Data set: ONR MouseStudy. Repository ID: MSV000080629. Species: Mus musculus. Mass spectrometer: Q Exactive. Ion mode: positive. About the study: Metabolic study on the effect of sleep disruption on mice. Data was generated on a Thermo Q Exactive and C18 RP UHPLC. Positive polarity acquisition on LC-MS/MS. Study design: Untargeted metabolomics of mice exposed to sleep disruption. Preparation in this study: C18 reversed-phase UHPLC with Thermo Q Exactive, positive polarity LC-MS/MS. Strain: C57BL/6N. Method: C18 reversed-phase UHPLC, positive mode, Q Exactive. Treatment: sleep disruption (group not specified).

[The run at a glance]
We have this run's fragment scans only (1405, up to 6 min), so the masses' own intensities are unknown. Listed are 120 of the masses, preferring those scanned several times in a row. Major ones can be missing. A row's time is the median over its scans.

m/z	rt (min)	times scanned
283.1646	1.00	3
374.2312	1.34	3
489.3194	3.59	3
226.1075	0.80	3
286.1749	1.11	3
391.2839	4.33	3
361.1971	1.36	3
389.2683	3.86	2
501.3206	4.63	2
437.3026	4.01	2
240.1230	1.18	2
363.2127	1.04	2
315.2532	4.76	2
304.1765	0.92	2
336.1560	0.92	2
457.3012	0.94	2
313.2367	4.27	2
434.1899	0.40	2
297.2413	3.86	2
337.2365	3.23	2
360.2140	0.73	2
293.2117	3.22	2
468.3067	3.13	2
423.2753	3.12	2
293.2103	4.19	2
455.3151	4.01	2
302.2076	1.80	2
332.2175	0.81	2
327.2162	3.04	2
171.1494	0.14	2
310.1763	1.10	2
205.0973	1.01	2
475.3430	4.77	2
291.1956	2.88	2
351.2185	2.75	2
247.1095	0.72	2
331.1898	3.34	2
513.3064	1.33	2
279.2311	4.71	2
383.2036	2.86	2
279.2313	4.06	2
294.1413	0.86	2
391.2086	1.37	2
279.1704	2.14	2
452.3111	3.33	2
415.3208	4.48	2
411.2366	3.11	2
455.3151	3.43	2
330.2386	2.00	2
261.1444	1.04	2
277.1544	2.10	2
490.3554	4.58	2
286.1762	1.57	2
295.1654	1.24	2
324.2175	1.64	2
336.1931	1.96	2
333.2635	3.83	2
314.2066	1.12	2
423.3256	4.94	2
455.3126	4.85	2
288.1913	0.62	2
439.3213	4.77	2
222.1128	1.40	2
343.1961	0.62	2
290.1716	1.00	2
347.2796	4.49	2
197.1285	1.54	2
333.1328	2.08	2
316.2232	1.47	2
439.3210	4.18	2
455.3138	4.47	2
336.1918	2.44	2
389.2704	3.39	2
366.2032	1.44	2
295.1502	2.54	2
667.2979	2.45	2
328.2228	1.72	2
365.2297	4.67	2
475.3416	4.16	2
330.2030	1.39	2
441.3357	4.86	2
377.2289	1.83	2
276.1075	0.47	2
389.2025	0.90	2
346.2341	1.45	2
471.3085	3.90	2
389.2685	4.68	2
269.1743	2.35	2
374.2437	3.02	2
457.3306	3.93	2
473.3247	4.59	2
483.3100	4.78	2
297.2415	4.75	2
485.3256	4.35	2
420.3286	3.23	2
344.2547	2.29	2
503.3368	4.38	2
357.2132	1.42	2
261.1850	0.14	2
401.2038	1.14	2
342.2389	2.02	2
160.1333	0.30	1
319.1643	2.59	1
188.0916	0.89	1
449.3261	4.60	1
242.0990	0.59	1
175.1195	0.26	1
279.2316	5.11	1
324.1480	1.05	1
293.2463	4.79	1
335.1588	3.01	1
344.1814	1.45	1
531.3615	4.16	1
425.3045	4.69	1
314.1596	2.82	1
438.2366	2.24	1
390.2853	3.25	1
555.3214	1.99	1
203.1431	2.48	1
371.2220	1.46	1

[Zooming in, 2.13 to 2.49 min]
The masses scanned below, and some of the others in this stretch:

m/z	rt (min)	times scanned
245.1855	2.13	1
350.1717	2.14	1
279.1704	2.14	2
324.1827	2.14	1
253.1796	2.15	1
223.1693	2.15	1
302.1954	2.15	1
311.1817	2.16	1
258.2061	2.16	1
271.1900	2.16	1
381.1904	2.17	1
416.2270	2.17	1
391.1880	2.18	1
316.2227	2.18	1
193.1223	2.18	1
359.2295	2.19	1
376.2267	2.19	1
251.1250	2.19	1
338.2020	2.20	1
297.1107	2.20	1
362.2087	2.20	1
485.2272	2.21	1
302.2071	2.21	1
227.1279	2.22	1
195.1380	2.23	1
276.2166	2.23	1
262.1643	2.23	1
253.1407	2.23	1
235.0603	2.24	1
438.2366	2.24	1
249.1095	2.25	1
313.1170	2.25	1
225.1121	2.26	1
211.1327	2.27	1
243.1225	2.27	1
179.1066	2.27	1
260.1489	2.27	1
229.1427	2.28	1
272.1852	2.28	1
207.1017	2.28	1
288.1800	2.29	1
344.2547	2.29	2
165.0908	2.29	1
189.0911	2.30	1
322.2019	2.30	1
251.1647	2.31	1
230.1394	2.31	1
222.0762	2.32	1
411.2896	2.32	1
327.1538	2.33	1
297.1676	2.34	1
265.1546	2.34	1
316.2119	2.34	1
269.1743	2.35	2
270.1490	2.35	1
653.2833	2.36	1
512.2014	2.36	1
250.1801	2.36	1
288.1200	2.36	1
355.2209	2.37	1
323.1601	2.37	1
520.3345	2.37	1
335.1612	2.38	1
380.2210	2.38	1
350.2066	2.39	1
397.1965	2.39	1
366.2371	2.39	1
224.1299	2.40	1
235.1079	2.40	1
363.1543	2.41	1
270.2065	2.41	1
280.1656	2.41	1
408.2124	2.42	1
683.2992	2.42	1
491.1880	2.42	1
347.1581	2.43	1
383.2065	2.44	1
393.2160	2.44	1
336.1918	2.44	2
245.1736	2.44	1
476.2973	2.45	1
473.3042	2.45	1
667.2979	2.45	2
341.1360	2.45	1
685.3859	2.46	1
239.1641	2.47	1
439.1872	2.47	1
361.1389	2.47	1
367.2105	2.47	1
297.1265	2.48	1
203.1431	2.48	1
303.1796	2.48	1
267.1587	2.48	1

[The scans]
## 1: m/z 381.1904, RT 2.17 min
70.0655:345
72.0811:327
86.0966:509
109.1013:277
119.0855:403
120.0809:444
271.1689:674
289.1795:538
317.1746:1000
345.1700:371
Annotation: Mass differences fit 2 H2O to 345.1700, CH2O2 + H2O to 317.1746. Fragments with one fitting formula: 120.0809 C8H10N+, 119.0855 C9H11+, 109.1013 C8H13+, 86.0966 C5H12N+, 72.0811 C4H10N+, 70.0655 C4H8N+.

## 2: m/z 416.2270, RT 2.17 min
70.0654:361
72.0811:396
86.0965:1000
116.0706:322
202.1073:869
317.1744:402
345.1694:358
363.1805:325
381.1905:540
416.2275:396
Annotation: Ion formula C20H34NO8+; adduct and structure open. (p = 0.99).
Peak formulas, by exact mass: 416.2275 precursor; 381.1905 C20H29O7+ (H2O + NH3 lost); 363.1805 C20H27O6+ (2 H2O + NH3 lost); 345.1694 C20H25O5+; 317.1744 C19H25O4+; 202.1073 C9H16NO4+

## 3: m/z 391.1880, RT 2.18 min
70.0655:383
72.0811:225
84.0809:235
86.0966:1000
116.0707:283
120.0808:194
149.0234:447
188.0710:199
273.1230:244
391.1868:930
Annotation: Formula candidates: C17H31N2O6S+ 0.08. Fragments with one fitting formula: 120.0808 C8H10N+, 116.0707 C5H10NO2+, 86.0966 C5H12N+, 84.0809 C5H10N+, 72.0811 C4H10N+, 70.0655 C4H8N+.

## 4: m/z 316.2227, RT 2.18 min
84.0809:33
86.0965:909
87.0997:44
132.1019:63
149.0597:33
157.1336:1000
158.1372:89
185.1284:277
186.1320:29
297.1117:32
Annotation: C15H30N3O4+; most likely C15H29N3O4 as [M+H]+. No structure assigned. (p = 1.00).
Ranked candidates for C15H29N3O4 [M+H]+: Ala-Ile-Ile, CCC(C)C(NC(=O)C(NC(=O)C(C)N)C(C)CC)C(=O)O (8%); Ala-Ile-Leu, CCC(C)C(NC(=O)C(C)N)C(=O)NC(CC(C)C)C(=O)O (6%); Ala-Leu-Ile, CCC(C)C(NC(=O)C(CC(C)C)NC(=O)C(C)N)C(=O)O (5%); Ala-Leu-Leu, CC(C)CC(NC(=O)C(CC(C)C)NC(=O)C(C)N)C(=O)O (3%); other (78%)
Peak formulas, by exact mass: 185.1284 C9H17N2O2+; 157.1336 C8H17N2O+; 132.1019 C6H14NO2+; 86.0965 C5H12N+

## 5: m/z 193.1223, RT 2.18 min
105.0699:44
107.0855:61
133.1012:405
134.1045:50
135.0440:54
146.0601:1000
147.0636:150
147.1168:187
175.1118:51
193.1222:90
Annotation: Ion formula probably C12H17O2+. Some main peaks are unassigned, so the spectrum may be mixed.

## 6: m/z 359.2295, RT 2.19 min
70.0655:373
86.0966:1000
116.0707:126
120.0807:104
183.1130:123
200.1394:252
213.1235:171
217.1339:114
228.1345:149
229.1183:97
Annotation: Tentatively Asn-Leu-Ile, CCC(C)C(NC(=O)C(CC(C)C)NC(=O)C(N)CC(N)=O)C(=O)O or a related isomer (C16H30N4O5, [M+H]+). (p = 0.52).
Peak formulas, by exact mass: 229.1183 C10H17N2O4+; 228.1345 C10H18N3O3+; 217.1339 C13H17N2O+; 213.1235 C10H17N2O3+; 200.1394 C9H18N3O2+; 183.1130 C9H15N2O2+; 120.0807 C8H10N+; 116.0707 C5H10NO2+; 86.0966 C5H12N+; 70.0655 C4H8N+

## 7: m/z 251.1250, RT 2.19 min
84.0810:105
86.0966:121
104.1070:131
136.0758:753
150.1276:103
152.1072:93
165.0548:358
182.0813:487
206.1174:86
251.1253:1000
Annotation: Fragments with one fitting formula: 104.1070 C5H14NO+, 86.0966 C5H12N+, 84.0810 C5H10N+.

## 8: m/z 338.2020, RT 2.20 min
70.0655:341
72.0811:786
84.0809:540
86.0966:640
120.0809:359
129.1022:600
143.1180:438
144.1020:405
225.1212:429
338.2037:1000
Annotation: Appears at about the same time as scan 4, and the two masses fit one molecule, C15H29N3O4, as [M+H]+ there and [M+Na]+ here. Going by this scan only: Fragments with one fitting formula: 120.0809 C8H10N+, 86.0966 C5H12N+, 84.0809 C5H10N+, 72.0811 C4H10N+, 70.0655 C4H8N+.

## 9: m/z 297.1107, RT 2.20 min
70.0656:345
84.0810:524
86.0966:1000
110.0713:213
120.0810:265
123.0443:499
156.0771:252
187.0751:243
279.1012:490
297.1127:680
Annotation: Formula candidates: C13H18ClN4O2+ 0.26. Mass differences fit H2O to 279.1012. Fragments with one fitting formula: 123.0443 C7H7O2+, 120.0810 C8H10N+, 86.0966 C5H12N+, 84.0810 C5H10N+, 70.0656 C4H8N+.

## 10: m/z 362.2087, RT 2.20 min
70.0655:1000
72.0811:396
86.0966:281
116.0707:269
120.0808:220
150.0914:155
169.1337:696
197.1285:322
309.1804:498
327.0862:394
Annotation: C16H32N3O4S+; most likely C16H31N3O4S as [M+H]+. No structure assigned. This scan alone may not settle the call. (p = 0.76).
Ranked candidates for C16H31N3O4S [M+H]+: Met-Ile-Val, CCC(C)C(NC(=O)C(N)CCSC)C(=O)NC(C(=O)O)C(C)C (8%); Met-Leu-Val, CSCCC(N)C(=O)NC(CC(C)C)C(=O)NC(C(=O)O)C(C)C (7%); other (85%)
Peak formulas, by exact mass: 197.1285 C10H17N2O2+; 169.1337 C9H17N2O+; 150.0914 C9H12NO+; 120.0808 C8H10N+; 116.0707 C5H10NO2+; 86.0966 C5H12N+; 72.0811 C4H10N+; 70.0655 C4H8N+

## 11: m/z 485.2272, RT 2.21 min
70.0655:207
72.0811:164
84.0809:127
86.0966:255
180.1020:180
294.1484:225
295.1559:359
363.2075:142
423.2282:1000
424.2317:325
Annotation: Ion formula probably C26H33N2O7+. (p = 0.50).
Peak formulas, by exact mass: 423.2282 C25H31N2O4+ (CH2O3 lost); 363.2075 C23H27N2O2+; 295.1559 C16H23O5+; 294.1484 C19H20NO2+; 180.1020 C10H14NO2+; 86.0966 C5H12N+; 84.0809 C5H10N+; 72.0811 C4H10N+; 70.0655 C4H8N+

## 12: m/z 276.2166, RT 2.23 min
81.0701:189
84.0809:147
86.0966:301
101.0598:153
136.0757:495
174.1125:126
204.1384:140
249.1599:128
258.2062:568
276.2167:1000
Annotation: Ion formula probably C14H30NO4+. (p = 0.69).
Peak formulas, by exact mass: 276.2167 precursor; 258.2062 C14H28NO3+ (H2O lost); 174.1125 C8H16NO3+; 136.0757 C8H10NO+; 101.0598 C5H9O2+; 86.0966 C5H12N+; 84.0809 C5H10N+; 81.0701 C6H9+

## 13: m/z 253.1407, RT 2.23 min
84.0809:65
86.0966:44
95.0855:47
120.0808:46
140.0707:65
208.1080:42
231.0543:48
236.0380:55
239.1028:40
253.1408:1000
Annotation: Fragments with one fitting formula: 120.0808 C8H10N+, 95.0855 C7H11+, 86.0966 C5H12N+, 84.0809 C5H10N+.

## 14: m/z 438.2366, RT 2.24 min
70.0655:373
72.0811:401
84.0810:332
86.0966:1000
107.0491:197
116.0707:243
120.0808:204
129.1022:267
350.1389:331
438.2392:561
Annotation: Tentatively Lunarine, O=C1CCC23C=CC(=O)NCCCCNCCCNC(=O)C=Cc4ccc(c2c4)OC3C1 or a related isomer (C25H31N3O4, [M+H]+). (p = 0.55).
Ranked candidates for C25H31N3O4 [M+H]+: Lunarine, O=C1CCC23C=CC(=O)NCCCCNCCCNC(=O)C=Cc4ccc(c2c4)OC3C1 (39%); other (61%)
Peak formulas, by exact mass: 438.2392 precursor; 350.1389 C21H20NO4+ (C4H12N2 lost); 129.1022 C6H13N2O+; 120.0808 C8H10N+; 116.0707 C5H10NO2+; 107.0491 C7H7O+; 86.0966 C5H12N+; 84.0810 C5H10N+; 72.0811 C4H10N+; 70.0655 C4H8N+

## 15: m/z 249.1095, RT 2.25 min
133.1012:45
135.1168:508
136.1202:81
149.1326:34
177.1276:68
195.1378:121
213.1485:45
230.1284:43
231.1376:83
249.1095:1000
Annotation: C12H18NaO4+; most likely C12H18O4 as [M+Na]+. No structure assigned. (p = 0.77).
Peak formulas, by exact mass: 249.1095 precursor; 135.1168 C10H15+

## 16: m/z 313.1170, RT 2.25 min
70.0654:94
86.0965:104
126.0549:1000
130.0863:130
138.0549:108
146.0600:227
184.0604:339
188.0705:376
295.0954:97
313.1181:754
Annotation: [M+H]+ of C17H16N2O4; best candidate, uncertain: Calipyridone C, Cc1cc(O)cc(=O)n1C(Cc1c[nH]c2ccccc12)C(=O)O. (p = 0.50).
Ranked candidates for C17H16N2O4 [M+H]+: Calipyridone C, Cc1cc(O)cc(=O)n1C(Cc1c[nH]c2ccccc12)C(=O)O (50%); 2-(2,6-dihydroxyanilino)-3-(1H-indol-3-yl)propanoic acid, O=C(O)C(Cc1c[nH]c2ccccc12)Nc1c(O)cccc1O (3%); other (47%)
Peak formulas, by exact mass: 313.1181 precursor; 188.0705 C11H10NO2+; 184.0604 C8H10NO4+; 146.0600 C9H8NO+; 138.0549 C7H8NO2+; 126.0549 C6H8NO2+; 70.0654 C4H8N+

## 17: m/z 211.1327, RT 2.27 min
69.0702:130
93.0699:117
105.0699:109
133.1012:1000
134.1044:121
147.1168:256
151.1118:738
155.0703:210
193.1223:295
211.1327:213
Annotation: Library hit: Jasmonic acid; C12H18O3; [M+H]+; CCC=CCC1C(=O)CCC1CC(=O)O.
Peak formulas, by exact mass: 211.1327 precursor; 193.1223 C12H17O2+ (H2O lost); 155.0703 C8H11O3+ (piece *CC1C(=O)CCC1CC(=O)O); 151.1118 C10H15O+ (piece *C1CCC(=O)C1CC=CCC); 147.1168 C11H15+ (CH2O2 + H2O lost); 105.0699 C8H9+; 93.0699 C7H9+; 69.0702 C5H9+ (piece *CC=CCC)

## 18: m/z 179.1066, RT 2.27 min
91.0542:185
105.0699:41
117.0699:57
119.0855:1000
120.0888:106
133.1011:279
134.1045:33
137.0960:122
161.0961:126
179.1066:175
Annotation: C11H15O2+; most likely C11H14O2 as [M+H]+. No structure assigned. (p = 0.79).
Peak formulas, by exact mass: 179.1066 precursor; 161.0961 C11H13O+ (H2O lost); 137.0960 C9H13O+ (C2H2O lost); 119.0855 C9H11+ (C2H4O2 lost); 117.0699 C9H9+ (C2H6O2 lost); 105.0699 C8H9+ (C3H6O2 lost); 91.0542 C7H7+ (C4H8O2 lost)

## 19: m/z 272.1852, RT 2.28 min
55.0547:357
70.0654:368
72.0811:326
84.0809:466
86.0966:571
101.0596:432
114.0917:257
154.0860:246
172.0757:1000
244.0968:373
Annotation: Ion formula probably C14H26NO4+. This scan alone may not settle the call. (p = 0.88).
Peak formulas, by exact mass: 154.0860 C8H12NO2+; 114.0917 C6H12NO+; 101.0596 C5H9O2+; 86.0966 C5H12N+; 84.0809 C5H10N+; 72.0811 C4H10N+; 70.0654 C4H8N+; 55.0547 C4H7+

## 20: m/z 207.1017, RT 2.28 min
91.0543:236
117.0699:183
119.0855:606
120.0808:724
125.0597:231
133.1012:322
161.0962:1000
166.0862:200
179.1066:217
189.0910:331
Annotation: Mass differences fit H2O to 189.0910, CO to 179.1066, CH2O2 to 161.0962. Fragments with one fitting formula: 119.0855 C9H11+, 117.0699 C9H9+, 91.0543 C7H7+.

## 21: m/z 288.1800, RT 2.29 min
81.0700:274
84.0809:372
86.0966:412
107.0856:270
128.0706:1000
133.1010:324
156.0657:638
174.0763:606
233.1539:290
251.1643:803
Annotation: Ion formula probably C14H26NO5+. (p = 0.77).
Peak formulas, by exact mass: 174.0763 C7H12NO4+; 156.0657 C7H10NO3+; 128.0706 C6H10NO2+; 107.0856 C8H11+; 86.0966 C5H12N+; 84.0809 C5H10N+; 81.0700 C6H9+

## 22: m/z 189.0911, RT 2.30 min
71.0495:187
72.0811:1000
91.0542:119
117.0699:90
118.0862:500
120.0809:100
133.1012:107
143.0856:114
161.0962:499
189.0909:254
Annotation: Ion formula C12H13O2+; adduct and structure open. This scan alone may not settle the call. Some main peaks are unassigned, so the spectrum may be mixed.

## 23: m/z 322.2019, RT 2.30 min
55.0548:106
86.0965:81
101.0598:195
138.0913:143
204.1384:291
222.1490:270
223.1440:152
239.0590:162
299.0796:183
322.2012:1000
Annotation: Ion formula probably C18H28NO4+. This scan alone may not settle the call. (p = 0.75).
Peak formulas, by exact mass: 322.2012 precursor; 222.1490 C13H20NO2+; 204.1384 C13H18NO+; 138.0913 C8H12NO+; 101.0598 C5H9O2+; 86.0965 C5H12N+; 55.0548 C4H7+

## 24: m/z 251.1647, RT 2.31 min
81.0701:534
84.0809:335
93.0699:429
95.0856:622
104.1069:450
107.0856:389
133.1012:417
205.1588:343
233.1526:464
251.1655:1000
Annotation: Mass differences fit CH2O2 to 205.1588. Fragments with one fitting formula: 107.0856 C8H11+, 104.1069 C5H14NO+, 95.0856 C7H11+, 93.0699 C7H9+, 84.0809 C5H10N+, 81.0701 C6H9+.

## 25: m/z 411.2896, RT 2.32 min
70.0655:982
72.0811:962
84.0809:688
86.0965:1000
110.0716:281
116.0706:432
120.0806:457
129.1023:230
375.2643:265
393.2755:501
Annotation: Fragments with one fitting formula: 120.0806 C8H10N+, 116.0706 C5H10NO2+, 86.0965 C5H12N+, 84.0809 C5H10N+, 72.0811 C4H10N+, 70.0655 C4H8N+.

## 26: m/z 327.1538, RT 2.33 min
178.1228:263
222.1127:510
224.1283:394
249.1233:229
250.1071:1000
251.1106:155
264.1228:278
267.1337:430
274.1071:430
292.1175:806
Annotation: Ion formula probably C15H23N2O6+. (p = 0.52).
Peak formulas, by exact mass: 292.1175 C15H18NO5+ (H2O + NH3 lost); 274.1071 C15H16NO4+ (2 H2O + NH3 lost); 267.1337 C13H19N2O4+ (C2H4O2 lost); 264.1228 C14H18NO4+ (CH5NO2 lost); 250.1071 C13H16NO4+ (C2H7NO2 lost); 249.1233 C13H17N2O3+ (C2H6O3 lost); 224.1283 C12H18NO3+; 222.1127 C12H16NO3+; 178.1228 C11H16NO+

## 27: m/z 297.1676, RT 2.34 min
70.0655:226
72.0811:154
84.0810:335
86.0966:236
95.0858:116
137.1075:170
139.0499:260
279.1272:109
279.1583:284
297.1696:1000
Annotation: Mass differences fit H2O to 279.1583. Fragments with one fitting formula: 137.1075 C8H13N2+, 95.0858 C7H11+, 86.0966 C5H12N+, 84.0810 C5H10N+, 72.0811 C4H10N+, 70.0655 C4H8N+.

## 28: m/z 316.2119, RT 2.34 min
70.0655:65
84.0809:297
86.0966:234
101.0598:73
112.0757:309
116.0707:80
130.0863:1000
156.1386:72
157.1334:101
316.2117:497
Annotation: Ion formula probably C16H30NO5+. (p = 0.82).
Peak formulas, by exact mass: 316.2117 precursor; 156.1386 C9H18NO+; 130.0863 C6H12NO2+; 116.0707 C5H10NO2+; 112.0757 C6H10NO+; 101.0598 C5H9O2+; 86.0966 C5H12N+; 84.0809 C5H10N+; 70.0655 C4H8N+

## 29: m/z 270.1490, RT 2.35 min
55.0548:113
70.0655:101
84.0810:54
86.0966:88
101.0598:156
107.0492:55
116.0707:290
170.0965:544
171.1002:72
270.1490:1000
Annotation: Ion formula probably C17H20NO2+. (p = 0.56).
Ranked candidates for C17H20NO2 [M]+: O=C(O)CCCC[n+]1ccc(Cc2ccccc2)cc1 (in silico) (6%); O=C(O)CCCC[n+]1cccc(Cc2ccccc2)c1 (in silico) (6%); other (88%)
Peak formulas, by exact mass: 270.1490 precursor; 170.0965 C12H12N+; 116.0707 C5H10NO2+; 107.0492 C7H7O+; 101.0598 C5H9O2+; 86.0966 C5H12N+; 84.0810 C5H10N+; 70.0655 C4H8N+; 55.0548 C4H7+

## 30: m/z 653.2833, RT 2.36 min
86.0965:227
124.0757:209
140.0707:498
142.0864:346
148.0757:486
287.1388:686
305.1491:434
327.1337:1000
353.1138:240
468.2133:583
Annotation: Fragments with one fitting formula: 86.0965 C5H12N+.

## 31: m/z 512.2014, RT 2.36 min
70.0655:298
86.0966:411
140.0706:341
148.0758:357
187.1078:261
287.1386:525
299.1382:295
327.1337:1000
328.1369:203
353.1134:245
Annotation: Ion formula probably C26H30N3O8+. (p = 0.75).
Peak formulas, by exact mass: 353.1134 C19H17N2O5+; 327.1337 C18H19N2O4+; 299.1382 C17H19N2O3+; 287.1386 C16H19N2O3+; 187.1078 C8H15N2O3+; 148.0758 C9H10NO+; 140.0706 C7H10NO2+; 86.0966 C5H12N+; 70.0655 C4H8N+

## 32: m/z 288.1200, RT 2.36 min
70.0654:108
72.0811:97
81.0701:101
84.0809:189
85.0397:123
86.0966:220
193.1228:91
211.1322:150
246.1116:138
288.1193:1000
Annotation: C14H19NNaO4+; most likely C14H19NO4 as [M+Na]+. No structure assigned. Another ion of the same compound would help confirm this. (p = 0.86).
Peak formulas, by exact mass: 288.1193 precursor; 211.1322 C12H19O3+ (C2NNaO lost); 193.1228 C12H17O2+ (C2H2NNaO2 lost); 86.0966 C5H12N+; 84.0809 C5H10N+; 81.0701 C6H9+; 72.0811 C4H10N+; 70.0654 C4H8N+

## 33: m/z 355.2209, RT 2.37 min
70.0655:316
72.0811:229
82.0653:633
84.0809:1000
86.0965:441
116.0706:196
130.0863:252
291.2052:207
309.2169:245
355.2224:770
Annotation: C18H31N2O5+; most likely C18H30N2O5 as [M+H]+. No structure assigned. (p = 0.76).
Peak formulas, by exact mass: 355.2224 precursor; 309.2169 C17H29N2O3+ (CH2O2 lost); 291.2052 C17H27N2O2+ (CH2O2 + H2O lost); 130.0863 C6H12NO2+; 116.0706 C5H10NO2+; 86.0965 C5H12N+; 84.0809 C5H10N+; 82.0653 C5H8N+; 72.0811 C4H10N+; 70.0655 C4H8N+

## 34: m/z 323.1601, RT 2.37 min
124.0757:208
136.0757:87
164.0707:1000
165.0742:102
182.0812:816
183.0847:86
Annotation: Ion formula probably C16H23N2O5+. (p = 0.51).
Peak formulas, by exact mass: 182.0812 C9H12NO3+; 164.0707 C9H10NO2+; 136.0757 C8H10NO+; 124.0757 C7H10NO+

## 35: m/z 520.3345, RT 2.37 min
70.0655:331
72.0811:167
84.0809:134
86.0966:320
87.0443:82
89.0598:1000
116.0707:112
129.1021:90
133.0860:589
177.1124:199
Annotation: Ion formula probably C22H50NO12+. (p = 0.81).
Peak formulas, by exact mass: 177.1124 C8H17O4+; 89.0598 C4H9O2+; 87.0443 C4H7O2+

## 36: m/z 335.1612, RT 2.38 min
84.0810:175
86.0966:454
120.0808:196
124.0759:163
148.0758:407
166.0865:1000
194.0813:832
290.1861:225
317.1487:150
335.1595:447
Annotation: C17H23N2O5+; most likely C17H22N2O5 as [M+H]+. No structure assigned. (p = 0.74).
Peak formulas, by exact mass: 335.1595 precursor; 317.1487 C17H21N2O4+ (H2O lost); 194.0813 C10H12NO3+; 166.0865 C9H12NO2+; 148.0758 C9H10NO+; 124.0759 C7H10NO+; 120.0808 C8H10N+; 86.0966 C5H12N+; 84.0810 C5H10N+

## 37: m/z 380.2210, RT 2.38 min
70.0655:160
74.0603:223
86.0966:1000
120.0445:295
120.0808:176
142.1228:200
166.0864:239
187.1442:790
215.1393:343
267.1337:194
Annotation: Ion formula probably C16H34N3O5S+. Another ion of the same compound would help confirm this. (p = 0.51).
Peak formulas, by exact mass: 215.1393 C10H19N2O3+; 187.1442 C9H19N2O2+; 166.0864 C9H12NO2+; 142.1228 C8H16NO+; 120.0808 C8H10N+; 120.0445 C7H6NO+; 86.0966 C5H12N+; 74.0603 C3H8NO+; 70.0655 C4H8N+

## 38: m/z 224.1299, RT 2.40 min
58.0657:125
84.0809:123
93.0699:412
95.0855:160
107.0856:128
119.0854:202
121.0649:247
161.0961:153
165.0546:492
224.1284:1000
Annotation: Fragments with one fitting formula: 119.0854 C9H11+, 107.0856 C8H11+, 95.0855 C7H11+, 93.0699 C7H9+, 84.0809 C5H10N+, 58.0657 C3H8N+.

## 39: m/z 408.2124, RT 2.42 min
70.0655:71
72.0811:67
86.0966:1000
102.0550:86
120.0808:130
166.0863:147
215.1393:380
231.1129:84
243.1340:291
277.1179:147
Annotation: Tentatively Ile-Glu-Phe, CCC(C)C(N)C(=O)NC(CCC(=O)O)C(=O)NC(Cc1ccccc1)C(=O)O or a related isomer (C20H29N3O6, [M+H]+). (p = 0.52).
Ranked candidates for C20H29N3O6 [M+H]+: Ile-Glu-Phe, CCC(C)C(N)C(=O)NC(CCC(=O)O)C(=O)NC(Cc1ccccc1)C(=O)O (34%); Leu-Glu-Phe, CC(C)CC(N)C(=O)NC(CCC(=O)O)C(=O)NC(Cc1ccccc1)C(=O)O (9%); Glu-Ile-Phe, CCC(C)C(NC(=O)C(N)CCC(=O)O)C(=O)NC(Cc1ccccc1)C(=O)O (4%); other (53%)
Peak formulas, by exact mass: 277.1179 C14H17N2O4+; 243.1340 C11H19N2O4+; 231.1129 C13H15N2O2+; 215.1393 C10H19N2O3+; 166.0863 C9H12NO2+; 120.0808 C8H10N+; 102.0550 C4H8NO2+; 86.0966 C5H12N+; 72.0811 C4H10N+; 70.0655 C4H8N+

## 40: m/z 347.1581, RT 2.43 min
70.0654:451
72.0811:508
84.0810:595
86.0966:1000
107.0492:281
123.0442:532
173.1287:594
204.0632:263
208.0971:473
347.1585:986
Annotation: Fragments with one fitting formula: 86.0966 C5H12N+, 84.0810 C5H10N+, 72.0811 C4H10N+, 70.0654 C4H8N+.

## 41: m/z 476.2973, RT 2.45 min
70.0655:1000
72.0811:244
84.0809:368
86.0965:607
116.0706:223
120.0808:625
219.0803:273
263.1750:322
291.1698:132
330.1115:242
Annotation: Fragments with one fitting formula: 120.0808 C8H10N+, 116.0706 C5H10NO2+, 86.0965 C5H12N+, 84.0809 C5H10N+, 72.0811 C4H10N+, 70.0655 C4H8N+.

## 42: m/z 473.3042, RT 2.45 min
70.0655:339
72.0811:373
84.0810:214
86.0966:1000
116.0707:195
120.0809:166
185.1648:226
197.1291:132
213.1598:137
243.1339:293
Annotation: Formula candidates: C24H45N2O5S+ 0.32. Fragments with one fitting formula: 120.0809 C8H10N+, 116.0707 C5H10NO2+, 86.0966 C5H12N+, 84.0810 C5H10N+, 72.0811 C4H10N+, 70.0655 C4H8N+.

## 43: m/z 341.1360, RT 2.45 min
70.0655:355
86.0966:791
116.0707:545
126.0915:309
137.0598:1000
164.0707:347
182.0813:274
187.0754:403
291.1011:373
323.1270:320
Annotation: Mass differences fit H2O to 323.1270. Fragments with one fitting formula: 116.0707 C5H10NO2+, 86.0966 C5H12N+, 70.0655 C4H8N+.

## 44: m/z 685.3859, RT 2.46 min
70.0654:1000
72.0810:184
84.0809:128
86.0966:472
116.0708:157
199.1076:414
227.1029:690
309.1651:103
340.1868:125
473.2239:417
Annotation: Fragments with one fitting formula: 116.0708 C5H10NO2+, 86.0966 C5H12N+, 84.0809 C5H10N+, 72.0810 C4H10N+, 70.0654 C4H8N+.

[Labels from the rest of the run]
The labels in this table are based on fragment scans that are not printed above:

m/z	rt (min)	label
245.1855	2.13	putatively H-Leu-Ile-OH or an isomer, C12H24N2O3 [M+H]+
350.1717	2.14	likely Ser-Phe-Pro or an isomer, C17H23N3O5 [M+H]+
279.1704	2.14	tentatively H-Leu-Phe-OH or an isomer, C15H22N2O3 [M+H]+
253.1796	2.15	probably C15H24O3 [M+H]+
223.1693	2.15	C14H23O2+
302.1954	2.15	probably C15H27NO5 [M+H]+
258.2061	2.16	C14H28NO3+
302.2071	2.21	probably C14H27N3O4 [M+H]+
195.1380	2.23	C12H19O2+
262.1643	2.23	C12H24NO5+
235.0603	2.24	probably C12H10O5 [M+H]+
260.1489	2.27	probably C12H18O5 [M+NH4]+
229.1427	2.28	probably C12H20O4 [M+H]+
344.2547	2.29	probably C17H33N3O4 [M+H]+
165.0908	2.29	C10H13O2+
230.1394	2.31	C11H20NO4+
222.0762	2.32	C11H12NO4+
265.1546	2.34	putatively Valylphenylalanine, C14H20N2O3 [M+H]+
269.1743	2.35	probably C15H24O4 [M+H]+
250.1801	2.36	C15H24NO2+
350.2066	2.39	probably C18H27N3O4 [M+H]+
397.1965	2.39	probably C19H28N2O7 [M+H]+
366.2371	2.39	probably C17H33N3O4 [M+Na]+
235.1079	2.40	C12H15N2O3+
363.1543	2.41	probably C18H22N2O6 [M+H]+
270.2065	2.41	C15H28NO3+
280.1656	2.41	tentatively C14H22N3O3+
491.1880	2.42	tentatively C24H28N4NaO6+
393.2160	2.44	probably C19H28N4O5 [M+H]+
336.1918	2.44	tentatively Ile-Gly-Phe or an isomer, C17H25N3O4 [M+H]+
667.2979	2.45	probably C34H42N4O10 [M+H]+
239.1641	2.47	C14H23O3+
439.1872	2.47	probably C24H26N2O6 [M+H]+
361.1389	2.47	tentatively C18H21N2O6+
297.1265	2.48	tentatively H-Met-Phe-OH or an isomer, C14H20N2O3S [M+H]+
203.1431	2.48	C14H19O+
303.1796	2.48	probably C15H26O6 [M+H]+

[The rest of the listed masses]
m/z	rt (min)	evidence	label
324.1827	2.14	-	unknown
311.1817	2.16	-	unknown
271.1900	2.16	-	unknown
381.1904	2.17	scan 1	unknown
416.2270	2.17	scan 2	C20H34NO8+
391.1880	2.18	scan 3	unknown
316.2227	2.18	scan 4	probably C15H29N3O4 [M+H]+
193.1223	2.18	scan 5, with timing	probably [M+H-H2O]+ of the molecule that gives 211.1327 (putatively Jasmonic acid)
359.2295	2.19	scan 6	tentatively Asn-Leu-Ile or an isomer, C16H30N4O5 [M+H]+
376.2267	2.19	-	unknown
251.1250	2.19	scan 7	unknown
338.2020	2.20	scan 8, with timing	probably [M+Na]+ of the molecule that gives 316.2227 (C15H29N3O4)
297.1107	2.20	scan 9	unknown
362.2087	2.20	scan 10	probably C16H31N3O4S [M+H]+
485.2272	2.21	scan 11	tentatively C26H33N2O7+
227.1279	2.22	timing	probably [M+H]+ of the molecule that gives 249.1095 (C12H18O4)
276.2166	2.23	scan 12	tentatively C14H30NO4+
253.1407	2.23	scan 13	unknown
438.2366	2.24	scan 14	tentatively Lunarine or an isomer, C25H31N3O4 [M+H]+
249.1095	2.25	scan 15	probably C12H18O4 [M+Na]+
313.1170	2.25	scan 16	tentatively Calipyridone C, C17H16N2O4 [M+H]+
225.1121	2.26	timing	probably [M+H-H2O]+ of the molecule that gives 260.1489 (C12H18O5)
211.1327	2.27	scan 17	putatively Jasmonic acid, C12H18O3 [M+H]+
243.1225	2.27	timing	probably [M+H]+ of the molecule that gives 260.1489 (C12H18O5)
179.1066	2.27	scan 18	probably C11H14O2 [M+H]+
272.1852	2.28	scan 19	tentatively C14H26NO4+
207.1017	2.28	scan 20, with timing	probably [M+H-2H2O]+ of the molecule that gives 260.1489 (C12H18O5)
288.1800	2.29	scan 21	tentatively C14H26NO5+
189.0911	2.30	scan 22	probably C12H13O2+ (the spectrum may be mixed)
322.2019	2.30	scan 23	tentatively C18H28NO4+
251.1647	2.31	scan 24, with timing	probably [M+H-H2O]+ of the molecule that gives 269.1743 (C15H24O4)
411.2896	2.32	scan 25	unknown
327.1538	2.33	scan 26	tentatively C15H23N2O6+
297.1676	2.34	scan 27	unknown
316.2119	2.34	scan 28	tentatively C16H30NO5+
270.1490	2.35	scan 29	tentatively C17H20NO2+
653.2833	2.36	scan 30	unknown
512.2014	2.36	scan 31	tentatively C26H30N3O8+
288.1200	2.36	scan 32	probably C14H19NO4 [M+Na]+
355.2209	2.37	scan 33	probably C18H30N2O5 [M+H]+
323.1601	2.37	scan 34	tentatively C16H23N2O5+
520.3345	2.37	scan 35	tentatively C22H50NO12+
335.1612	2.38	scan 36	probably C17H22N2O5 [M+H]+
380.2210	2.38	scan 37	tentatively C16H34N3O5S+
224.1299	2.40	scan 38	unknown
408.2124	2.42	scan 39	tentatively Ile-Glu-Phe or an isomer, C20H29N3O6 [M+H]+
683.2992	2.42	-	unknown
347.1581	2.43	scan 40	unknown
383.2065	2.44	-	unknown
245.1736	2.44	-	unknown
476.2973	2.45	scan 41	unknown
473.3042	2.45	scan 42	unknown
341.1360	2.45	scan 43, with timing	probably [M+K]+ of the molecule that gives 303.1796 (C15H26O6)
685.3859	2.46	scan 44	unknown
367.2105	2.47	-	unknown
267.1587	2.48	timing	probably [M+H-2H2O]+ of the molecule that gives 303.1796 (C15H26O6)

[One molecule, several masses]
- At 2.18 min, 2 masses probably come from one molecule, C15H29N3O4: 316.2227 [M+H]+ and 338.2020 [M+Na]+.
- At 2.25 min, 2 masses probably come from one molecule, C12H18O4: 249.1095 [M+Na]+ and 227.1279 [M+H]+.
- At 2.27 min, 2 masses probably come from one molecule, putatively Jasmonic acid (C12H18O3): 211.1327 [M+H]+ and 193.1223 [M+H-H2O]+.
- At 2.27 min, 4 masses probably come from one molecule, C12H18O5: 260.1489 [M+NH4]+, 243.1225 [M+H]+, 225.1121 [M+H-H2O]+ and 207.1017 [M+H-2H2O]+.
- At 2.35 min, 2 masses probably come from one molecule, C15H24O4: 269.1743 [M+H]+ and 251.1647 [M+H-H2O]+.
- At 2.48 min, 3 masses probably come from one molecule, C15H26O6: 303.1796 [M+H]+, 341.1360 [M+K]+ and 267.1587 [M+H-2H2O]+.